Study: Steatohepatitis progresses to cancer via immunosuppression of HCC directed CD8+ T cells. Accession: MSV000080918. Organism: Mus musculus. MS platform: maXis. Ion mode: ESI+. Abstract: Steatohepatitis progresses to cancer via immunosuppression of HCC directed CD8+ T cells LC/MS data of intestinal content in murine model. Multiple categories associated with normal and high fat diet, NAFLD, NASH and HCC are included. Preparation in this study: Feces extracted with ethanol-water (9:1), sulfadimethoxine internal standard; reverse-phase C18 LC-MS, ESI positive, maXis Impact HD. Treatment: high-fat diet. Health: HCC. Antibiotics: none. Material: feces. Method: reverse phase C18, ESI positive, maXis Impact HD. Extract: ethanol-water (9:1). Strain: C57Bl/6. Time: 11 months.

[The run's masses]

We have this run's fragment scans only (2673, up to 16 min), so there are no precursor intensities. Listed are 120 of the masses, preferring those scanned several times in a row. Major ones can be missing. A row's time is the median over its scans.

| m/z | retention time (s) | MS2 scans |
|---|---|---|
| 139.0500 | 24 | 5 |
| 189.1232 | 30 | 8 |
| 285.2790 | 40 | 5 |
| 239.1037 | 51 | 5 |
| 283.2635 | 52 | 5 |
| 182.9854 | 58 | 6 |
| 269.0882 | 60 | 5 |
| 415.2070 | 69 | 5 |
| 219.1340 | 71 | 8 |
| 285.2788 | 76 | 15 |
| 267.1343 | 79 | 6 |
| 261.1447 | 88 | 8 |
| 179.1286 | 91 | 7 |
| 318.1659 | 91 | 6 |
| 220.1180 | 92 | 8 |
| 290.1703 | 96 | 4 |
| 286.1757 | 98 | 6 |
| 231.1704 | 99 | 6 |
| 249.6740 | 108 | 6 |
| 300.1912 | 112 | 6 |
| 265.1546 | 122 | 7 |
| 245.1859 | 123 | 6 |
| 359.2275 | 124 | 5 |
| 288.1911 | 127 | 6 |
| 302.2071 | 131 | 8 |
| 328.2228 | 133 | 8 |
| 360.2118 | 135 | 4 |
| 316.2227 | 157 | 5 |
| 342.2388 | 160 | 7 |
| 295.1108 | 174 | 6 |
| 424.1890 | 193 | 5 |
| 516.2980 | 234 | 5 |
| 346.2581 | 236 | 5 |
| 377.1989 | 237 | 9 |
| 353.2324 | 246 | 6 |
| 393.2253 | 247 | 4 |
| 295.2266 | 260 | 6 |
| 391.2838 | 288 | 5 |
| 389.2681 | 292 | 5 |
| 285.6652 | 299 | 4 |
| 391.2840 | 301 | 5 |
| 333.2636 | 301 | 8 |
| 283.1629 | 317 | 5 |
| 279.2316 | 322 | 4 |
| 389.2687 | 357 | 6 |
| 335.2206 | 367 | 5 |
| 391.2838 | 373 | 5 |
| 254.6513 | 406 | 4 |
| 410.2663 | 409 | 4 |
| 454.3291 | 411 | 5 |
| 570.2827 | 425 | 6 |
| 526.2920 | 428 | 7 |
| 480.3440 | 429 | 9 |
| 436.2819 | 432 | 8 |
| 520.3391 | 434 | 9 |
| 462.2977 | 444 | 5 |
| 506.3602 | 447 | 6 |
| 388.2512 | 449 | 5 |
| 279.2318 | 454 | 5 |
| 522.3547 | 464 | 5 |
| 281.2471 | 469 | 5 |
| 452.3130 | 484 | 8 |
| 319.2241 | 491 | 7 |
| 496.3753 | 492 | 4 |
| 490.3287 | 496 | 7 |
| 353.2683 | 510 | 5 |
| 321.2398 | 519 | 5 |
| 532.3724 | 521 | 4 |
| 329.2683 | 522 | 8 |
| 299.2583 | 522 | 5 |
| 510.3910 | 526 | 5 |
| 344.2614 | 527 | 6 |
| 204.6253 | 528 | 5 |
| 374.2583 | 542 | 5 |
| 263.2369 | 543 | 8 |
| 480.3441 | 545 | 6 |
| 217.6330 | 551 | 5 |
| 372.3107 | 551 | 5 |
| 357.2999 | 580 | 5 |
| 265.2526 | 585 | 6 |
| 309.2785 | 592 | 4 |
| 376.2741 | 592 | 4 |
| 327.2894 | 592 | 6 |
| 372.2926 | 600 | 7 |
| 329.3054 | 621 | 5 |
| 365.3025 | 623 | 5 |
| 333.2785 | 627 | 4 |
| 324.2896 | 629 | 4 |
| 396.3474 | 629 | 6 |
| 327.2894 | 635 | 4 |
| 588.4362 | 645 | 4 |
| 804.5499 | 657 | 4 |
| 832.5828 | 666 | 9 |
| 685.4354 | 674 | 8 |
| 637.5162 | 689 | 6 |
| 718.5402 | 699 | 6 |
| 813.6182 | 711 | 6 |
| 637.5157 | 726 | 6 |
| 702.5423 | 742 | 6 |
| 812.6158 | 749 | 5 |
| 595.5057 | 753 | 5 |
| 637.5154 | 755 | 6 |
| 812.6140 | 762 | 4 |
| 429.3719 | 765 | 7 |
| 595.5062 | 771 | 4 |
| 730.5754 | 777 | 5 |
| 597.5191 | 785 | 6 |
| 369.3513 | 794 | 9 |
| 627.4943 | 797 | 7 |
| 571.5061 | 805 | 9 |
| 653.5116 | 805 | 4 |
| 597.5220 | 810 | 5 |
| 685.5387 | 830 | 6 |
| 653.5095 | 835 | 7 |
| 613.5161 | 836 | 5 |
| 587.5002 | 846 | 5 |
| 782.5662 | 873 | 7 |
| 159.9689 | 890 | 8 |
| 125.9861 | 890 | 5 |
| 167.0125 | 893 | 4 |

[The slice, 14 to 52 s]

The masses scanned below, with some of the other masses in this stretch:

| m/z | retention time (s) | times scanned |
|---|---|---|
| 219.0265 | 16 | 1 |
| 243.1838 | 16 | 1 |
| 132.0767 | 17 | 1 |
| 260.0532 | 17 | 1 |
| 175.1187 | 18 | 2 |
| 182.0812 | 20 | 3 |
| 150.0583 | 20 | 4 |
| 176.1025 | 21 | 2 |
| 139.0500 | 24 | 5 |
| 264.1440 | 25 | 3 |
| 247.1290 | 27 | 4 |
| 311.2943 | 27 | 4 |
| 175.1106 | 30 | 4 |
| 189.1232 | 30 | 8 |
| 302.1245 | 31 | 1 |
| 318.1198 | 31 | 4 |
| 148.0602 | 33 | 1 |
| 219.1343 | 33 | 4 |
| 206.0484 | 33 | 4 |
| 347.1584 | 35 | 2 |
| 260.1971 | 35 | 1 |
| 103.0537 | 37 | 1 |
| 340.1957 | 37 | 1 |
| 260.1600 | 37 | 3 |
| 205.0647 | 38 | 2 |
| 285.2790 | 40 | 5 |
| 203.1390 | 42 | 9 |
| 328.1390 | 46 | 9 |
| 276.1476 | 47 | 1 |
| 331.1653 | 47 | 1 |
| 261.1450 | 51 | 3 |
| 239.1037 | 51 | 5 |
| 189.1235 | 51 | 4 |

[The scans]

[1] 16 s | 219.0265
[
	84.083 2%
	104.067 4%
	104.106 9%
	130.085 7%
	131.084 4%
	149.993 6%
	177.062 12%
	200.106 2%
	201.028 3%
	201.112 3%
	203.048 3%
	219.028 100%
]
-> Reads as inorganic or metal-containing ion. This scan alone may not settle the call. Estimated probability 0.78.

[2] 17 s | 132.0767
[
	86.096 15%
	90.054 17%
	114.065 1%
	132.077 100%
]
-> Best structure, with high confidence: Creatine, CN(CC(=O)O)C(=N)N (C4H9N3O2, [M+H]+). Estimated probability 0.92. Class: Carboxylic acids and derivatives.
Chance of each structure for C4H9N3O2 [M+H]+: Creatine, CN(CC(=O)O)C(=N)N (92%); something else (8%)
Fragment ions: m/z 90.054 C3H8NO2+; m/z 114.065 C4H8N3O+; m/z 132.077 C4H10N3O2+ precursor

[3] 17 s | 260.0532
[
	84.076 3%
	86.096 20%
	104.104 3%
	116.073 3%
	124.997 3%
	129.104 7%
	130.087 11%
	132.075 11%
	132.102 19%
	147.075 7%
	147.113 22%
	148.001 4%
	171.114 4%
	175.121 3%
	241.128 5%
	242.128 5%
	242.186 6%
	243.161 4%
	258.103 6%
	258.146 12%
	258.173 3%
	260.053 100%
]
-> Tentative composition C6H15NO8P+. This scan alone may not settle the call.

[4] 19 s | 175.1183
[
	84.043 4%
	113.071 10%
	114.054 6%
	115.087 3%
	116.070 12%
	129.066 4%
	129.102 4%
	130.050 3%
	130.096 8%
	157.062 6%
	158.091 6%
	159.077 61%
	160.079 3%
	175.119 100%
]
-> Ion formula C6H15N4O2+; adduct and structure open.

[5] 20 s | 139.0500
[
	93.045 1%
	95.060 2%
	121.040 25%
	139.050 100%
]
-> Best structure, with high confidence: Urocanic acid, O=C(O)C=Cc1cnc[nH]1 (C6H6N2O2, [M+H]+). Estimated probability 0.90.
Chance of each structure for C6H6N2O2 [M+H]+: Urocanic acid, O=C(O)C=Cc1cnc[nH]1 (90%); 2-(1H-pyrimidin-6-ylidene)acetic acid, O=C(O)C=C1C=CN=CN1 (4%); something else (6%)
Fragment ions: m/z 93.045 C5H5N2+; m/z 95.060 C5H7N2+; m/z 121.040 C6H5N2O+; m/z 139.050 C6H7N2O2+ precursor

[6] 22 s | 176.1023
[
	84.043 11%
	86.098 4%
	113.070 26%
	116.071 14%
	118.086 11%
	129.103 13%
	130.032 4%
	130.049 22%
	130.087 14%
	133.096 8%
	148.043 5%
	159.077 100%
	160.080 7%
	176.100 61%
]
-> Candidate ion formulas, none certain: C6H14N3O3+ 0.77. The first would be C6H13N3O3 as [M+H]+. Under C6H14N3O3+: assigned product ions: 159.077 C6H11N2O3+, 130.049 C5H8NO3+, 118.086 C5H12NO2+, 116.071 C5H10NO2+, 113.070 C5H9N2O+. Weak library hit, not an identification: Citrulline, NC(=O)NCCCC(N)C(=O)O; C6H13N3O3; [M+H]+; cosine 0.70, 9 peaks.

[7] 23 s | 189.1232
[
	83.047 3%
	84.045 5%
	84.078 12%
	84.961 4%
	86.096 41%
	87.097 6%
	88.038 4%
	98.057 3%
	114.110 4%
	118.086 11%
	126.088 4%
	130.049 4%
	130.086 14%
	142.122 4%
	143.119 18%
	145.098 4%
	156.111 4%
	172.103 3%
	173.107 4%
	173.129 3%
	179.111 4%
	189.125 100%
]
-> Fragments with one fitting formula: 130.086 C6H12NO2+, 130.049 C5H8NO3+, 118.086 C5H12NO2+, 84.045 C4H6NO+.

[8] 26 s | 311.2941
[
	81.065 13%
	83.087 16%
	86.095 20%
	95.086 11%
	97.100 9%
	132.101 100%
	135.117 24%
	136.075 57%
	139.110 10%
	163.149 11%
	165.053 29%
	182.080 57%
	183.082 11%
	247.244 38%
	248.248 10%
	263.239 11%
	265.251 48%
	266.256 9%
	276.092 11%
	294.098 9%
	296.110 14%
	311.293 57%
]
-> Fragments with one fitting formula: 95.086 C7H11+.

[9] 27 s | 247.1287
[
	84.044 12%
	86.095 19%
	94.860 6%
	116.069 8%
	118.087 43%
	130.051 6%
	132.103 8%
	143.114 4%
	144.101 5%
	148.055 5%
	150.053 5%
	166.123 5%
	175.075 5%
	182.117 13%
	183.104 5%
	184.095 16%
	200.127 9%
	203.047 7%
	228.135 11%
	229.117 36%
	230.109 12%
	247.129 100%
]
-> Ion formula C10H19N2O5+; adduct and structure open.

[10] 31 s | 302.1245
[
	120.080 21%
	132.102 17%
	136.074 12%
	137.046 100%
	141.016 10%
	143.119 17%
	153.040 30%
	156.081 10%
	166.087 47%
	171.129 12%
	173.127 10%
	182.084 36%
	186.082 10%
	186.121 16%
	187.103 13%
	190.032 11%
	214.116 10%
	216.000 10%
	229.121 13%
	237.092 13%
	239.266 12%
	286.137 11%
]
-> Ion C14H16N5O3+, likely [M+H]+ of C14H15N5O3; structure open. Estimated probability 0.74.
Fragment ions: m/z 120.080 C8H10N+; m/z 136.074 C6H8N4+•; m/z 137.046 C5H5N4O+; m/z 153.040 C5H5N4O2+; m/z 156.081 C11H10N+; m/z 166.087 C9H12NO2+; m/z 182.084 C12H10N2+•; m/z 229.121 C13H15N3O+•

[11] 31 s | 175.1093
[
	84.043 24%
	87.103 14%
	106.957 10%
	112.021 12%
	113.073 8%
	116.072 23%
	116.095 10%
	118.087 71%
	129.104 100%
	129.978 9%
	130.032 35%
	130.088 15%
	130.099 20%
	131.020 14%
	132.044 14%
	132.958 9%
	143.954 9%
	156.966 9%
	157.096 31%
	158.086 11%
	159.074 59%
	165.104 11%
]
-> Mass differences fit CH3NO to 130.088, CH2O2 to 129.104.

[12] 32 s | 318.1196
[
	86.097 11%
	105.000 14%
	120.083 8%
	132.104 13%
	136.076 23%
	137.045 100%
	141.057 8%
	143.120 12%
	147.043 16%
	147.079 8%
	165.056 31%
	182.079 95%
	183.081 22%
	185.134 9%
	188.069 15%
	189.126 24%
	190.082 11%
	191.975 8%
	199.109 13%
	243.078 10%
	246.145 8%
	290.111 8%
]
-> Fragments with one fitting formula: 137.045 C5H5N4O+.

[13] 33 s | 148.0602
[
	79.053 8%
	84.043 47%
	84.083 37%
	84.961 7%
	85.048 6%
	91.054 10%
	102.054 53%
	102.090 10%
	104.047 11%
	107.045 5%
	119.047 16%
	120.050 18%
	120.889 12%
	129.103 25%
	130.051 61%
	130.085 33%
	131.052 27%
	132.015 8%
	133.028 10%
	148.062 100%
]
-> Mass differences fit H2O to 130.051, CH2O2 to 102.054.

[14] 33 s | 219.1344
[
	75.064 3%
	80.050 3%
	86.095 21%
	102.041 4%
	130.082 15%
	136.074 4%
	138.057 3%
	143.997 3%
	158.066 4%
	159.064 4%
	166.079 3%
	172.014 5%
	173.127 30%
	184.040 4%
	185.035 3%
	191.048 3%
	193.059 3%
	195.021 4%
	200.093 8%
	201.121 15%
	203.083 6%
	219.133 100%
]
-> Ion formula C9H19N2O4+; adduct and structure open. This scan alone may not settle the call.

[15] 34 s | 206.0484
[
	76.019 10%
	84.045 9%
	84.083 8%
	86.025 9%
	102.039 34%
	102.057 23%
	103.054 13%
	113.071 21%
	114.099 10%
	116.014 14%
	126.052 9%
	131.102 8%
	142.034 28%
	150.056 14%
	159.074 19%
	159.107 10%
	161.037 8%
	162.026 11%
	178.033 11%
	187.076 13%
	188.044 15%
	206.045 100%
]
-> Mass differences fit CH2O2 + H2O to 142.034. Fragments with one fitting formula: 103.054 C8H7+, 84.045 C4H6NO+. Commonly read as 84.045 (glutamate or glutamine fragment), though other structures fit.

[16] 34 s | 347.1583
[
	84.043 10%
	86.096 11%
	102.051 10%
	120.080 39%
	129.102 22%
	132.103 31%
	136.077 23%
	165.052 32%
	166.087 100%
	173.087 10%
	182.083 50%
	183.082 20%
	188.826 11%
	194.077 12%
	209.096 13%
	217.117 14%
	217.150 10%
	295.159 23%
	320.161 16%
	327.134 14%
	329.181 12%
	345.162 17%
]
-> Ion C18H23N2O5+, likely [M+H]+ of C18H22N2O5; structure open. This scan alone may not settle the call. Estimated probability 0.75.
Fragment ions: m/z 86.096 C5H12N+; m/z 120.080 C8H10N+; m/z 129.102 C6H13N2O+; m/z 132.103 C6H14NO2+; m/z 166.087 C9H12NO2+; m/z 182.083 C12H10N2+•; m/z 209.096 C15H13O+; m/z 217.117 C9H17N2O4+

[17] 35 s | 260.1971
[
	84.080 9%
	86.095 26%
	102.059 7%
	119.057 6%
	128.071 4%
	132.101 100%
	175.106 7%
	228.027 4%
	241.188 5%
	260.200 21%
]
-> Ion C12H26N3O3+, likely [M+H]+ of C12H25N3O3; structure open. This scan alone may not settle the call. Estimated probability 0.77.
Fragment ions: m/z 84.080 C5H10N+; m/z 86.095 C5H12N+; m/z 128.071 C6H10NO2+; m/z 132.101 C6H14NO2+

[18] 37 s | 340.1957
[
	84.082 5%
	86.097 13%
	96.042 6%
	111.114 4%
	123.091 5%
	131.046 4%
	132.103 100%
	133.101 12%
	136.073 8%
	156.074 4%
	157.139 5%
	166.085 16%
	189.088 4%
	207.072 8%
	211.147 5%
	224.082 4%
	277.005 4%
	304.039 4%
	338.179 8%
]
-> Fragments with one fitting formula: 133.101 C10H13+, 86.097 C5H12N+.

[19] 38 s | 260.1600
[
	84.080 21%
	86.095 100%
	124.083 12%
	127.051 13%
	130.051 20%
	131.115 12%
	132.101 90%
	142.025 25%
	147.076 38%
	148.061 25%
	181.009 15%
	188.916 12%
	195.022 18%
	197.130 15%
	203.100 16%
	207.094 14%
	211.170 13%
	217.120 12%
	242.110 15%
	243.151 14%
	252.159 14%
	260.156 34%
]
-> Tentative composition C11H22N3O4+.

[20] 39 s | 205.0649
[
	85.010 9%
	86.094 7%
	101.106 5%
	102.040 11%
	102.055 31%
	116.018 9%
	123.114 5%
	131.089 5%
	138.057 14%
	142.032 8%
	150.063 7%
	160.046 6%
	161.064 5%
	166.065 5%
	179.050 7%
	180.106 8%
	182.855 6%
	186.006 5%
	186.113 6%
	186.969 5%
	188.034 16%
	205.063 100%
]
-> Ion formula C7H13N2O3S+; adduct and structure open. This scan alone may not settle the call.

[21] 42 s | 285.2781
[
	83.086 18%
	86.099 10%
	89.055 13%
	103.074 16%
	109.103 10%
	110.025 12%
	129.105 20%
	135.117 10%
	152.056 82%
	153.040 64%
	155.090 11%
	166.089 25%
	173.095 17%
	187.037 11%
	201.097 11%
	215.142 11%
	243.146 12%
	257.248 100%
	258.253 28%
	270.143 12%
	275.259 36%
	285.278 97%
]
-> [M+H]+ of C18H36O2; a weak lead is ethyl hexadecanoate, CCCCCCCCCCCCCCCC(=O)OCC or something close to it. Some main peaks are unassigned, so the spectrum may be mixed.

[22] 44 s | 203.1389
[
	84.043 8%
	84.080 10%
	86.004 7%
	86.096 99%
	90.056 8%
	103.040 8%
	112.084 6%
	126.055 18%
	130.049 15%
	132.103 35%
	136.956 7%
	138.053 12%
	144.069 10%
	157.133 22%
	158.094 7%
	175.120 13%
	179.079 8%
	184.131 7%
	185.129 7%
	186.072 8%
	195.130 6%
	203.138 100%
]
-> Ion C9H19N2O3+, likely [M+H]+ of C9H18N2O3; structure open. Estimated probability 0.79.
Chance of each structure for C9H18N2O3 [M+H]+: 2-(3-aminopropanoylamino)-3-methylpentanoic acid, CCC(C)C(NC(=O)CCN)C(=O)O (15%); Ala-Ile, CCC(C)C(NC(=O)C(C)N)C(=O)O (11%); Ala-Leu, CC(C)CC(NC(=O)C(C)N)C(=O)O (4%); something else (70%)
Fragment ions: m/z 84.080 C5H10N+; m/z 86.096 C5H12N+; m/z 90.056 C3H8NO2+; m/z 103.040 C4H7O3+; m/z 126.055 C6H8NO2+; m/z 130.049 C5H8NO3+; m/z 132.103 C6H14NO2+; m/z 157.133 C8H17N2O+; m/z 185.129 C9H17N2O2+; m/z 203.138 C9H19N2O3+ precursor

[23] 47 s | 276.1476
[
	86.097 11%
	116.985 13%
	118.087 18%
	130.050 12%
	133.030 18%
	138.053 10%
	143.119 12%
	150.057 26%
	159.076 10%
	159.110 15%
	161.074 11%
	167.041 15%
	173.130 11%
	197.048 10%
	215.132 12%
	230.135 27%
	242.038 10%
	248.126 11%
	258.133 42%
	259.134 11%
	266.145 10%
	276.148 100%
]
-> No annotation.

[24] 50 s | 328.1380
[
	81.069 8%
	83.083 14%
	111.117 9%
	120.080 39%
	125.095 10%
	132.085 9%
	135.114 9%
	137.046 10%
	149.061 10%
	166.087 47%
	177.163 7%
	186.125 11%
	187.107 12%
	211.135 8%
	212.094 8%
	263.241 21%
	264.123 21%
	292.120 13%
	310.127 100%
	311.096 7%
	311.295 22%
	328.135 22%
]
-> Tentative composition C15H22NO7+. Estimated probability 0.87.
Fragment ions: m/z 81.069 C6H9+; m/z 111.117 C8H15+; m/z 120.080 C8H10N+; m/z 125.095 C8H13O+; m/z 137.046 C7H7NO2+•; m/z 166.087 C9H12NO2+; m/z 177.163 C13H21+; m/z 264.123 C14H18NO4+; m/z 310.127 C15H20NO6+; m/z 328.135 C15H22NO7+ precursor

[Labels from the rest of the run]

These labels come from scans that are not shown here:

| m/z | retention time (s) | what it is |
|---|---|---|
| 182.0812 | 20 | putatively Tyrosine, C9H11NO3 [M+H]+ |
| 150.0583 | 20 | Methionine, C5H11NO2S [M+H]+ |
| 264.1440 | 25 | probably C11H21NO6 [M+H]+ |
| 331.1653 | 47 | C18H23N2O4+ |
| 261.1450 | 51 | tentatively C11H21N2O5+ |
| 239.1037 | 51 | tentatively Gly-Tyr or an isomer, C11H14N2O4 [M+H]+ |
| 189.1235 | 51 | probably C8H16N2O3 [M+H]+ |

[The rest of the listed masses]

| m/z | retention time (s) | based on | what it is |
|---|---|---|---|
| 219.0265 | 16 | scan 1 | probably an inorganic or metal-containing ion |
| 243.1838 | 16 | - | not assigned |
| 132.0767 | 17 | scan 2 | Creatine, C4H9N3O2 [M+H]+ |
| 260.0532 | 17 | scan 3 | tentatively C6H15NO8P+ |
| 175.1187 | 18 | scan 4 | probably C6H15N4O2+ |
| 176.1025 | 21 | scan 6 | not assigned |
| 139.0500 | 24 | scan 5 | Urocanic acid, C6H6N2O2 [M+H]+ |
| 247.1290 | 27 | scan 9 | probably C10H19N2O5+ |
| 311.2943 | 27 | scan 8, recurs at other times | not assigned (perhaps background, or a peak's tail) |
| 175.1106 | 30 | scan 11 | not assigned |
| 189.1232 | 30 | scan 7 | not assigned |
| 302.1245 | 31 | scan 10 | probably C14H15N5O3 [M+H]+ |
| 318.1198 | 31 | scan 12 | not assigned |
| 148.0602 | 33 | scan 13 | not assigned |
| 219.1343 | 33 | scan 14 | probably C9H19N2O4+ |
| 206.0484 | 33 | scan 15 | not assigned |
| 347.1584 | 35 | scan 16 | probably C18H22N2O5 [M+H]+ |
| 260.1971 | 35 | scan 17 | probably C12H25N3O3 [M+H]+ |
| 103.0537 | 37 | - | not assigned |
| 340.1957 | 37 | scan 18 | not assigned |
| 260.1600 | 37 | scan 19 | tentatively C11H22N3O4+ |
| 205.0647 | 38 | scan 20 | probably C7H13N2O3S+ |
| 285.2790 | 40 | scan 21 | tentatively ethyl hexadecanoate or an isomer, C18H36O2 [M+H]+ (the spectrum may be mixed) |
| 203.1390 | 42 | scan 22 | probably C9H18N2O3 [M+H]+ |
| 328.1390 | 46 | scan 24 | tentatively C15H22NO7+ |
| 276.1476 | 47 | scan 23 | not assigned |